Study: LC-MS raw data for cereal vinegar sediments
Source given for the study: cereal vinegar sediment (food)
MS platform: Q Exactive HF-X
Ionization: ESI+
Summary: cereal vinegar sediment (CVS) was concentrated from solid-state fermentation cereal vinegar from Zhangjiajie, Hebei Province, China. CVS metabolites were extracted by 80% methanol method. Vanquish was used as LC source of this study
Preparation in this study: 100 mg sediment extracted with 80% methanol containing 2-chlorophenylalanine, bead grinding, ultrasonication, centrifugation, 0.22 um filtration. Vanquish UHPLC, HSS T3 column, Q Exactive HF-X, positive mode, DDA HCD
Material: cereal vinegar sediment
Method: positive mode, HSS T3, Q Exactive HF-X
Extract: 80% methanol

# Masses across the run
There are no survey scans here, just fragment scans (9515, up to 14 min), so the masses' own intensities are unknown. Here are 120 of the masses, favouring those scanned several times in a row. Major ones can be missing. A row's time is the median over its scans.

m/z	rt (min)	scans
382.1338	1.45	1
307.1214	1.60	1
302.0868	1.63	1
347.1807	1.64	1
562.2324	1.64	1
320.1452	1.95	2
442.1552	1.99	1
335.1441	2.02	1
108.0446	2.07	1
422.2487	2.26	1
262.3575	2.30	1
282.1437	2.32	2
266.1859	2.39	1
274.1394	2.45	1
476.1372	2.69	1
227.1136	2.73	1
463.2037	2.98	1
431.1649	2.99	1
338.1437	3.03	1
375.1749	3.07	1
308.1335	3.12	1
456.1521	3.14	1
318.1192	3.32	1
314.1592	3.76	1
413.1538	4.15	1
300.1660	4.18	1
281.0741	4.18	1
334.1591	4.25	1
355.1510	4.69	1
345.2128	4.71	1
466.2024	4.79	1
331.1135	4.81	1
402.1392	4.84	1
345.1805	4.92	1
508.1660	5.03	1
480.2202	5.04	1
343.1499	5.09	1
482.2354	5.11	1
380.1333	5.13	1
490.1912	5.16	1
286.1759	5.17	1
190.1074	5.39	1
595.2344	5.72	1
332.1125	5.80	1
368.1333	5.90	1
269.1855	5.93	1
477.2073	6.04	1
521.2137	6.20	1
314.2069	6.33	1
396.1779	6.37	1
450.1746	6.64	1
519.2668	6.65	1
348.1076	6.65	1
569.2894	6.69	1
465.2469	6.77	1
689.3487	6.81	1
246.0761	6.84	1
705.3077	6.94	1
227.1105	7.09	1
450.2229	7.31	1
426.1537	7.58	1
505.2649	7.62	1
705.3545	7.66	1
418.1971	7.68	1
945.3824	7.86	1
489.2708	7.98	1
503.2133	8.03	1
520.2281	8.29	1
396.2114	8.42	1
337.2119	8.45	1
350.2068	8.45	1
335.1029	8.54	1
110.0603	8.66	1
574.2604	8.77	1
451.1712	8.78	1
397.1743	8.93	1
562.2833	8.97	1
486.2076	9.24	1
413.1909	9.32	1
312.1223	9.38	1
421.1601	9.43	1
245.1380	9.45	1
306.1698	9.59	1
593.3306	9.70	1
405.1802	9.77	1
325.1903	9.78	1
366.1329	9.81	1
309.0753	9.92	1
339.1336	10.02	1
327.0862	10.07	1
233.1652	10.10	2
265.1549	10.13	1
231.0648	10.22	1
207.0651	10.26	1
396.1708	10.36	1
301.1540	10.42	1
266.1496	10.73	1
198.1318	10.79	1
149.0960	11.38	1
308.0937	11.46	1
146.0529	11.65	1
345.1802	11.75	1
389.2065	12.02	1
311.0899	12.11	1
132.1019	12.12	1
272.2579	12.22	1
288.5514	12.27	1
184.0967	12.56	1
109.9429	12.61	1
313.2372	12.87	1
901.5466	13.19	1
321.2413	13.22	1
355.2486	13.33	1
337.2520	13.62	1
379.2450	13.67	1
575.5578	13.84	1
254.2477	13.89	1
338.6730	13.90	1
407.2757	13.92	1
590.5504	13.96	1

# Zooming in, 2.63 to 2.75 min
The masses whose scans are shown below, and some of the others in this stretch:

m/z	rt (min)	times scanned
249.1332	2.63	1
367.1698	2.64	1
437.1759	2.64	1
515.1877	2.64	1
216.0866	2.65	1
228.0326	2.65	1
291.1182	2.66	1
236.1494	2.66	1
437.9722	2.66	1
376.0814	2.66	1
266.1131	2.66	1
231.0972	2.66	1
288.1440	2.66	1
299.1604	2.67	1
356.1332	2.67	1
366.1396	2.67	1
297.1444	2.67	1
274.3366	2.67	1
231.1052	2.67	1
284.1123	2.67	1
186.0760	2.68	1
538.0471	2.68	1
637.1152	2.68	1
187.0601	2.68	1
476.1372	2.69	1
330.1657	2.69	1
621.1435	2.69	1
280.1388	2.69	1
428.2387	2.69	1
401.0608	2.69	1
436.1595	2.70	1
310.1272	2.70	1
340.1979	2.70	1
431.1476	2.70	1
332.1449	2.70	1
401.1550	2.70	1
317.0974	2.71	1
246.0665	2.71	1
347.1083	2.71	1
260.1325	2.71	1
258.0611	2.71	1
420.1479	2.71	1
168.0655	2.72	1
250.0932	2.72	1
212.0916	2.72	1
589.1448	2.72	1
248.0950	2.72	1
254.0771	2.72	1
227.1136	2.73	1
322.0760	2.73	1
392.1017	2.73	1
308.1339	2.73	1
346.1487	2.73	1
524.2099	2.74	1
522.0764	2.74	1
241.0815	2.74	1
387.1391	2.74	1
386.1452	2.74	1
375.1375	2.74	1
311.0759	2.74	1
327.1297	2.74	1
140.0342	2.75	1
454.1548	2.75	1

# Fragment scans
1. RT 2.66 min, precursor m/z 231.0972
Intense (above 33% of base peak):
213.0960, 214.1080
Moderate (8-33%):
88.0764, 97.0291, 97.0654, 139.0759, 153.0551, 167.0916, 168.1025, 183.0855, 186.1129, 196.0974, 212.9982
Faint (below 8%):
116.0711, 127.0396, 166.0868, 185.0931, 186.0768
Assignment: Fragment formulas: 186.0768 C8H12NO4+, 153.0551 C8H9O3+, 139.0759 C8H11O2+, 97.0654 C6H9O+, 97.0291 C5H5O2+, 88.0764 C4H10NO+. Ion C9H15N2O5+, likely [M+H]+ of C9H14N2O5; structure open. Much of the strong signal is not assigned to this ion.

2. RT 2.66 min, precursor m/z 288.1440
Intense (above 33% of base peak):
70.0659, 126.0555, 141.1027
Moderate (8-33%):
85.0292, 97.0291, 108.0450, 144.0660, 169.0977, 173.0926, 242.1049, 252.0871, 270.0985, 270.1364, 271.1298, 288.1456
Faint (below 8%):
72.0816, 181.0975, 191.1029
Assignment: Best ion formula, uncertain: C13H22NO6+. (p = 0.51)

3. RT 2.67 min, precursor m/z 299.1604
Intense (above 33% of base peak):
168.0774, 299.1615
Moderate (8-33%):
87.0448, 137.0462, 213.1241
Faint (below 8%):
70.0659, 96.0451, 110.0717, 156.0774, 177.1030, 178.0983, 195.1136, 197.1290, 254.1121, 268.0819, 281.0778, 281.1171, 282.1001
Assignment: Best ion formula, uncertain: C14H23N2O5+.

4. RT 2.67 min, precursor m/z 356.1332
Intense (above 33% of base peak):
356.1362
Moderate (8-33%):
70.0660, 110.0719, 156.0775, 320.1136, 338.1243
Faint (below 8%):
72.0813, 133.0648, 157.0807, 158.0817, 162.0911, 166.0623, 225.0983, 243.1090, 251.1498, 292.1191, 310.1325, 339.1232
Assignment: Best ion formula, uncertain: C17H18N5O4+.

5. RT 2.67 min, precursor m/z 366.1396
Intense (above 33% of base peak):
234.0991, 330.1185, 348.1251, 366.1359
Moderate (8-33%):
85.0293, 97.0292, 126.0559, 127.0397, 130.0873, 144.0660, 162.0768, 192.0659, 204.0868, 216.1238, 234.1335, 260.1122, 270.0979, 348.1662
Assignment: Mass differences fit C5H8O4 to 234.0991. Fragments with one fitting formula: 162.0768 C6H12NO4+, 144.0660 C6H10NO3+, 126.0559 C6H8NO2+, 97.0292 C5H5O2+, 85.0293 C4H5O2+.

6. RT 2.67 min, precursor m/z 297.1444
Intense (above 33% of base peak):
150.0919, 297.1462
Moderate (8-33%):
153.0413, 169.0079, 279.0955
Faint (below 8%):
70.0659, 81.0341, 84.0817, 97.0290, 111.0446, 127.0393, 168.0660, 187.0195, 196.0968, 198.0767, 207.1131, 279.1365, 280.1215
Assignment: Peaks explained: 198.0767 C9H12NO4+, 196.0968 C10H14NO3+, 150.0919 C9H12NO+, 111.0446 C6H7O2+, 97.0290 C5H5O2+, 70.0659 C4H8N+. Best ion formula, uncertain: C14H21N2O5+. Possibly formed in the source. (p = 0.72)

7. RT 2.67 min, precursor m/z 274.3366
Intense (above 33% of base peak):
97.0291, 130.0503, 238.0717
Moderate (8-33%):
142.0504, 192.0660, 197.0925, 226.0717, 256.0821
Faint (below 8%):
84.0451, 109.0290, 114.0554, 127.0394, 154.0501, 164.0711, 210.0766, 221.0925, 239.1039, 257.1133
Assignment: No confident match or formula.

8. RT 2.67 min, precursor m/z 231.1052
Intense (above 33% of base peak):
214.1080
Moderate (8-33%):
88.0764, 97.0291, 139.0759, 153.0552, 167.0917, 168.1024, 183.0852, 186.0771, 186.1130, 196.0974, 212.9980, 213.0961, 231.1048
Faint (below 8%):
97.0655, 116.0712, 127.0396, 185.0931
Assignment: The ion is C10H16NO5+. What was isolated is the M+1 isotope of that ion.

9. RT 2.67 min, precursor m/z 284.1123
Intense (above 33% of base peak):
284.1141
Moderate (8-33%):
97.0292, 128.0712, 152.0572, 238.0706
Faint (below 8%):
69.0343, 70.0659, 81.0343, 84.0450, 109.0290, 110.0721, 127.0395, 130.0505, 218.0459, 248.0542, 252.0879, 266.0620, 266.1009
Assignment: Best ion formula, uncertain: C13H18NO6+. This ion alone may not settle the call. (p = 0.59)

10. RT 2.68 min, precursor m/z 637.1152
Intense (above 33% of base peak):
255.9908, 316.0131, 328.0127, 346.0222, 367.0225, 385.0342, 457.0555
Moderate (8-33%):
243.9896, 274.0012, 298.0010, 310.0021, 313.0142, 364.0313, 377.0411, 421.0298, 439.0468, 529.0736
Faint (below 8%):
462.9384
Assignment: Mass differences fit C6H12O6 to 457.0555.

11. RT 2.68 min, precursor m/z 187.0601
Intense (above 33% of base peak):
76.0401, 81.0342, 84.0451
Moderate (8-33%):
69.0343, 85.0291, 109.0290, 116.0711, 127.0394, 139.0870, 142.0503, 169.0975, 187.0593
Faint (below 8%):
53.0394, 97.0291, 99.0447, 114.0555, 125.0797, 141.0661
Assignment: The ion is C8H11O5+. This ion alone may not settle the call. Much of the strong signal is not assigned to this ion.

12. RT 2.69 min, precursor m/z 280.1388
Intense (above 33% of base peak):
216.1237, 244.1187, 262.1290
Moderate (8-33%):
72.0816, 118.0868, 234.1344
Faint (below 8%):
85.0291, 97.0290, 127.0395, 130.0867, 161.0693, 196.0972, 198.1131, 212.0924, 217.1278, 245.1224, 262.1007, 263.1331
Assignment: Level 3: related to the [M+H]+ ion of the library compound, CC(C)CC(NC(C=O)C(O)C(O)C(O)CO)C(=O)O, with -CH2 (-14.0157 Da). (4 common, 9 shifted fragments) Formula C11H21NO7, [M+H]+. Probably one CH2 fewer (demethylated form or lower homolog); the site is not known. Treat the relationship as a lead only.

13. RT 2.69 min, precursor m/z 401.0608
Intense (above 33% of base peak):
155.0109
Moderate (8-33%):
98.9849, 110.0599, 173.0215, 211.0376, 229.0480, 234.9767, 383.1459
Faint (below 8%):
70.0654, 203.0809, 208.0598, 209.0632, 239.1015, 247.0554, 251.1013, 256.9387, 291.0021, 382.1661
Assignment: Peaks explained: 229.0480 C6H14O7P+, 211.0376 C6H12O6P+, 173.0215 C3H10O6P+, 155.0109 C3H8O5P+, 98.9849 H4O4P+. [M+H]+ of C9H22O13P2; a weak lead is bis(glycerophospho)glycerol, O=P(O)(OCC(O)CO)OCC(O)COP(=O)(O)OCC(O)CO or something close to it. (p = 0.51)

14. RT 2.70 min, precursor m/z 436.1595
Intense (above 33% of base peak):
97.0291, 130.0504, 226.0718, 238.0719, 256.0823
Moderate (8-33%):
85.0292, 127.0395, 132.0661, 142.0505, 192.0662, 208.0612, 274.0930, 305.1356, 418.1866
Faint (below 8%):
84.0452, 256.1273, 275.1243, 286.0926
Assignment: Fragments with one fitting formula: 142.0505 C6H8NO3+, 130.0504 C5H8NO3+, 127.0395 C6H7O3+, 97.0291 C5H5O2+, 85.0292 C4H5O2+.

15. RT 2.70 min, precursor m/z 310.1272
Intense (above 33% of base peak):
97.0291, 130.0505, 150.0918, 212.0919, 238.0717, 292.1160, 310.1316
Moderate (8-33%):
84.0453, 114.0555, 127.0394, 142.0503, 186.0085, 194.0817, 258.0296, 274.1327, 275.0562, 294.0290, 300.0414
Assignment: Best ion formula, uncertain: C15H20NO6+. (p = 0.72)

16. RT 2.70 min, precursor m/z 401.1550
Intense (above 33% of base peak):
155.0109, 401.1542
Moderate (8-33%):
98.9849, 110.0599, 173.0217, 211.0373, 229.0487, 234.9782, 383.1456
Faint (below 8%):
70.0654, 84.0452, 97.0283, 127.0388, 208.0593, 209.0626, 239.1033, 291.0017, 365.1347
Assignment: Mass differences fit H2O to 383.1456. Fragments with one fitting formula: 84.0452 C4H6NO+.

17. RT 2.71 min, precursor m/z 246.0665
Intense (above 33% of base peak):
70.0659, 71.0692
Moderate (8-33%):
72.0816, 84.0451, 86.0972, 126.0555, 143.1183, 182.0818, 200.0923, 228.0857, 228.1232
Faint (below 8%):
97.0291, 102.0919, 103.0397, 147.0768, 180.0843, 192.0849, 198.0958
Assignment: Fragments with one fitting formula: 126.0555 C6H8NO2+, 86.0972 C5H12N+, 84.0451 C4H6NO+, 72.0816 C4H10N+, 70.0659 C4H8N+. Commonly read as 70.0659 (proline immonium), though other structures fit.

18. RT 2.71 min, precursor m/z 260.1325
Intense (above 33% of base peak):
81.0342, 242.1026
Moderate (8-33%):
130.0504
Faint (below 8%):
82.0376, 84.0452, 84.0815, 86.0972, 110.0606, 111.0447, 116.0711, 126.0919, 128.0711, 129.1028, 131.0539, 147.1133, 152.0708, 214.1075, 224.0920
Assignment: Fragments with one fitting formula: 130.0504 C5H8NO3+, 81.0342 C5H5O+.

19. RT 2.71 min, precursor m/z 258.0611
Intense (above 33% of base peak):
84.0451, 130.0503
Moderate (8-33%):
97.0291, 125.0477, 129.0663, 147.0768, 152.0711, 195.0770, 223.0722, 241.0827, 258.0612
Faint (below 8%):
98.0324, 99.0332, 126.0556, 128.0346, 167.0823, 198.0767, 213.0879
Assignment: Best ion formula, uncertain: C10H12NO7+. (p = 0.53)

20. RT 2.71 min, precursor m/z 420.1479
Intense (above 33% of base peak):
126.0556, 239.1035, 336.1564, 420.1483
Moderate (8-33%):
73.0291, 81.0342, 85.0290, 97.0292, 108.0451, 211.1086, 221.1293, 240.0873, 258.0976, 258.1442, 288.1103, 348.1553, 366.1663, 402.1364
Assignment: Mass differences fit C6H10O5 to 258.0976. Fragments with one fitting formula: 126.0556 C6H8NO2+, 108.0451 C6H6NO+, 97.0292 C5H5O2+, 81.0342 C5H5O+, 73.0291 C3H5O2+.

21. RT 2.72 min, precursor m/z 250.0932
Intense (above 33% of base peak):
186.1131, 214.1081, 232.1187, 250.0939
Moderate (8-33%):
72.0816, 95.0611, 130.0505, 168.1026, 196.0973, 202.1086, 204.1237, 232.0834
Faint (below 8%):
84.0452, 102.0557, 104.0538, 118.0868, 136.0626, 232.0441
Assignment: Mass differences fit H2O to 232.0834. Fragments with one fitting formula: 136.0626 C5H6N5+, 130.0505 C5H8NO3+, 118.0868 C5H12NO2+, 95.0611 C5H7N2+, 72.0816 C4H10N+.

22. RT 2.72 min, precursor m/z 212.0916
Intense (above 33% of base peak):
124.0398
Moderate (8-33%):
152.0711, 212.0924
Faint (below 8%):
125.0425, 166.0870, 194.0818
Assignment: The ion is C10H14NO4+. (p = 1.00)

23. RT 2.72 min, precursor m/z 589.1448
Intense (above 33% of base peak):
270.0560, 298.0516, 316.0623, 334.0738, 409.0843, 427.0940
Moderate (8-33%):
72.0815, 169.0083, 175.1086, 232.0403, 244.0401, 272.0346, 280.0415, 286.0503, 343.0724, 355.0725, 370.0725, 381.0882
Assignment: Mass differences fit C6H10O5 to 427.0940, C6H12O6 to 409.0843. Fragments with one fitting formula: 72.0815 C4H10N+.

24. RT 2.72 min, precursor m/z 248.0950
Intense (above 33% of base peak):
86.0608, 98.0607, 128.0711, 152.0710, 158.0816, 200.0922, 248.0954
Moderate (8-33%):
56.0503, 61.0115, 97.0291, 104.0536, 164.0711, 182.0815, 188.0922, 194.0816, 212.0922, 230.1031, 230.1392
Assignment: Tentative formulas, best first: C10H18NO4S+, score 0.80. The first would be C10H17NO4S as [M+H]+. Mass differences fit CH4S to 200.0922. Fragments with one fitting formula: 158.0816 C7H12NO3+, 128.0711 C6H10NO2+, 98.0607 C5H8NO+, 97.0291 C5H5O2+, 86.0608 C4H8NO+.

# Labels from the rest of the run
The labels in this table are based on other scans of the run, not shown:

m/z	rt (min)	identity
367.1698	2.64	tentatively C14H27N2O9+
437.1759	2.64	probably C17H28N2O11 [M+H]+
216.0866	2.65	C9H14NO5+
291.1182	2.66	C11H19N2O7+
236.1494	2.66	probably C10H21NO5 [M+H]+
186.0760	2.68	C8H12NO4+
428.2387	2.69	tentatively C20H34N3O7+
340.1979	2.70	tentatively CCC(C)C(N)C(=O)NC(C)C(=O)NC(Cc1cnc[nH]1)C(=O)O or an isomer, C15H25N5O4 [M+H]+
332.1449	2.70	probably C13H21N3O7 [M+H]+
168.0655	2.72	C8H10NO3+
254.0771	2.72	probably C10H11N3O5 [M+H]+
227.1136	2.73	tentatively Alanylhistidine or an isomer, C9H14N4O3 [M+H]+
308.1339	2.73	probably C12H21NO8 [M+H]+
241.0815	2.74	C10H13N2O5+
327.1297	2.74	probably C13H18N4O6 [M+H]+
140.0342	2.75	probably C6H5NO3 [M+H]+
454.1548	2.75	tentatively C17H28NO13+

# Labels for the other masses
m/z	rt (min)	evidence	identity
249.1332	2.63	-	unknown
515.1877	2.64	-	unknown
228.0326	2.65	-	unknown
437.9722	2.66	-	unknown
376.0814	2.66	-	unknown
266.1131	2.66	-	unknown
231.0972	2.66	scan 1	probably C9H14N2O5 [M+H]+ (the spectrum may be mixed)
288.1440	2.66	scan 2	tentatively C13H22NO6+
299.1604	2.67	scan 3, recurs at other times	tentatively C14H23N2O5+ (perhaps background, or a peak's tail)
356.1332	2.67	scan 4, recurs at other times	tentatively C17H18N5O4+ (perhaps background, or a peak's tail)
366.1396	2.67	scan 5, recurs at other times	unknown (perhaps background, or a peak's tail)
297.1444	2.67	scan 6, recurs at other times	tentatively C14H21N2O5+ (perhaps background, or a peak's tail)
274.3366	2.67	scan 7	unknown
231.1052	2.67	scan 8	perhaps an isotope peak of C10H16NO5+
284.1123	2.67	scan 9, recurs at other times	tentatively C13H18NO6+ (perhaps background, or a peak's tail)
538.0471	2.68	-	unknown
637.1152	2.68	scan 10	unknown
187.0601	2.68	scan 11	probably C8H11O5+ (the spectrum may be mixed)
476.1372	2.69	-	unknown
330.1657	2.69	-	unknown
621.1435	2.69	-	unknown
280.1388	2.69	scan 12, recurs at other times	probably C11H21NO7 [M+H]+ (perhaps background, or a peak's tail)
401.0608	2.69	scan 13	tentatively bis(glycerophospho)glycerol or an isomer, C9H22O13P2 [M+H]+
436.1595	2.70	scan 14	unknown
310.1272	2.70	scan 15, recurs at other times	tentatively C15H20NO6+ (perhaps background, or a peak's tail)
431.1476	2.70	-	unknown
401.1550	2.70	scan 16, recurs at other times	unknown (perhaps background, or a peak's tail)
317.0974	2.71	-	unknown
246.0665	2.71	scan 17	unknown
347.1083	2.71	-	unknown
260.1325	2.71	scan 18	unknown
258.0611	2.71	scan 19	tentatively C10H12NO7+
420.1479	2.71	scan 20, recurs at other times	unknown (perhaps background, or a peak's tail)
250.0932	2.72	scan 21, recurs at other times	unknown (perhaps background, or a peak's tail)
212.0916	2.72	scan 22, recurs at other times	C10H14NO4+ (perhaps background, or a peak's tail)
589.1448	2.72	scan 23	unknown
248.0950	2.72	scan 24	unknown
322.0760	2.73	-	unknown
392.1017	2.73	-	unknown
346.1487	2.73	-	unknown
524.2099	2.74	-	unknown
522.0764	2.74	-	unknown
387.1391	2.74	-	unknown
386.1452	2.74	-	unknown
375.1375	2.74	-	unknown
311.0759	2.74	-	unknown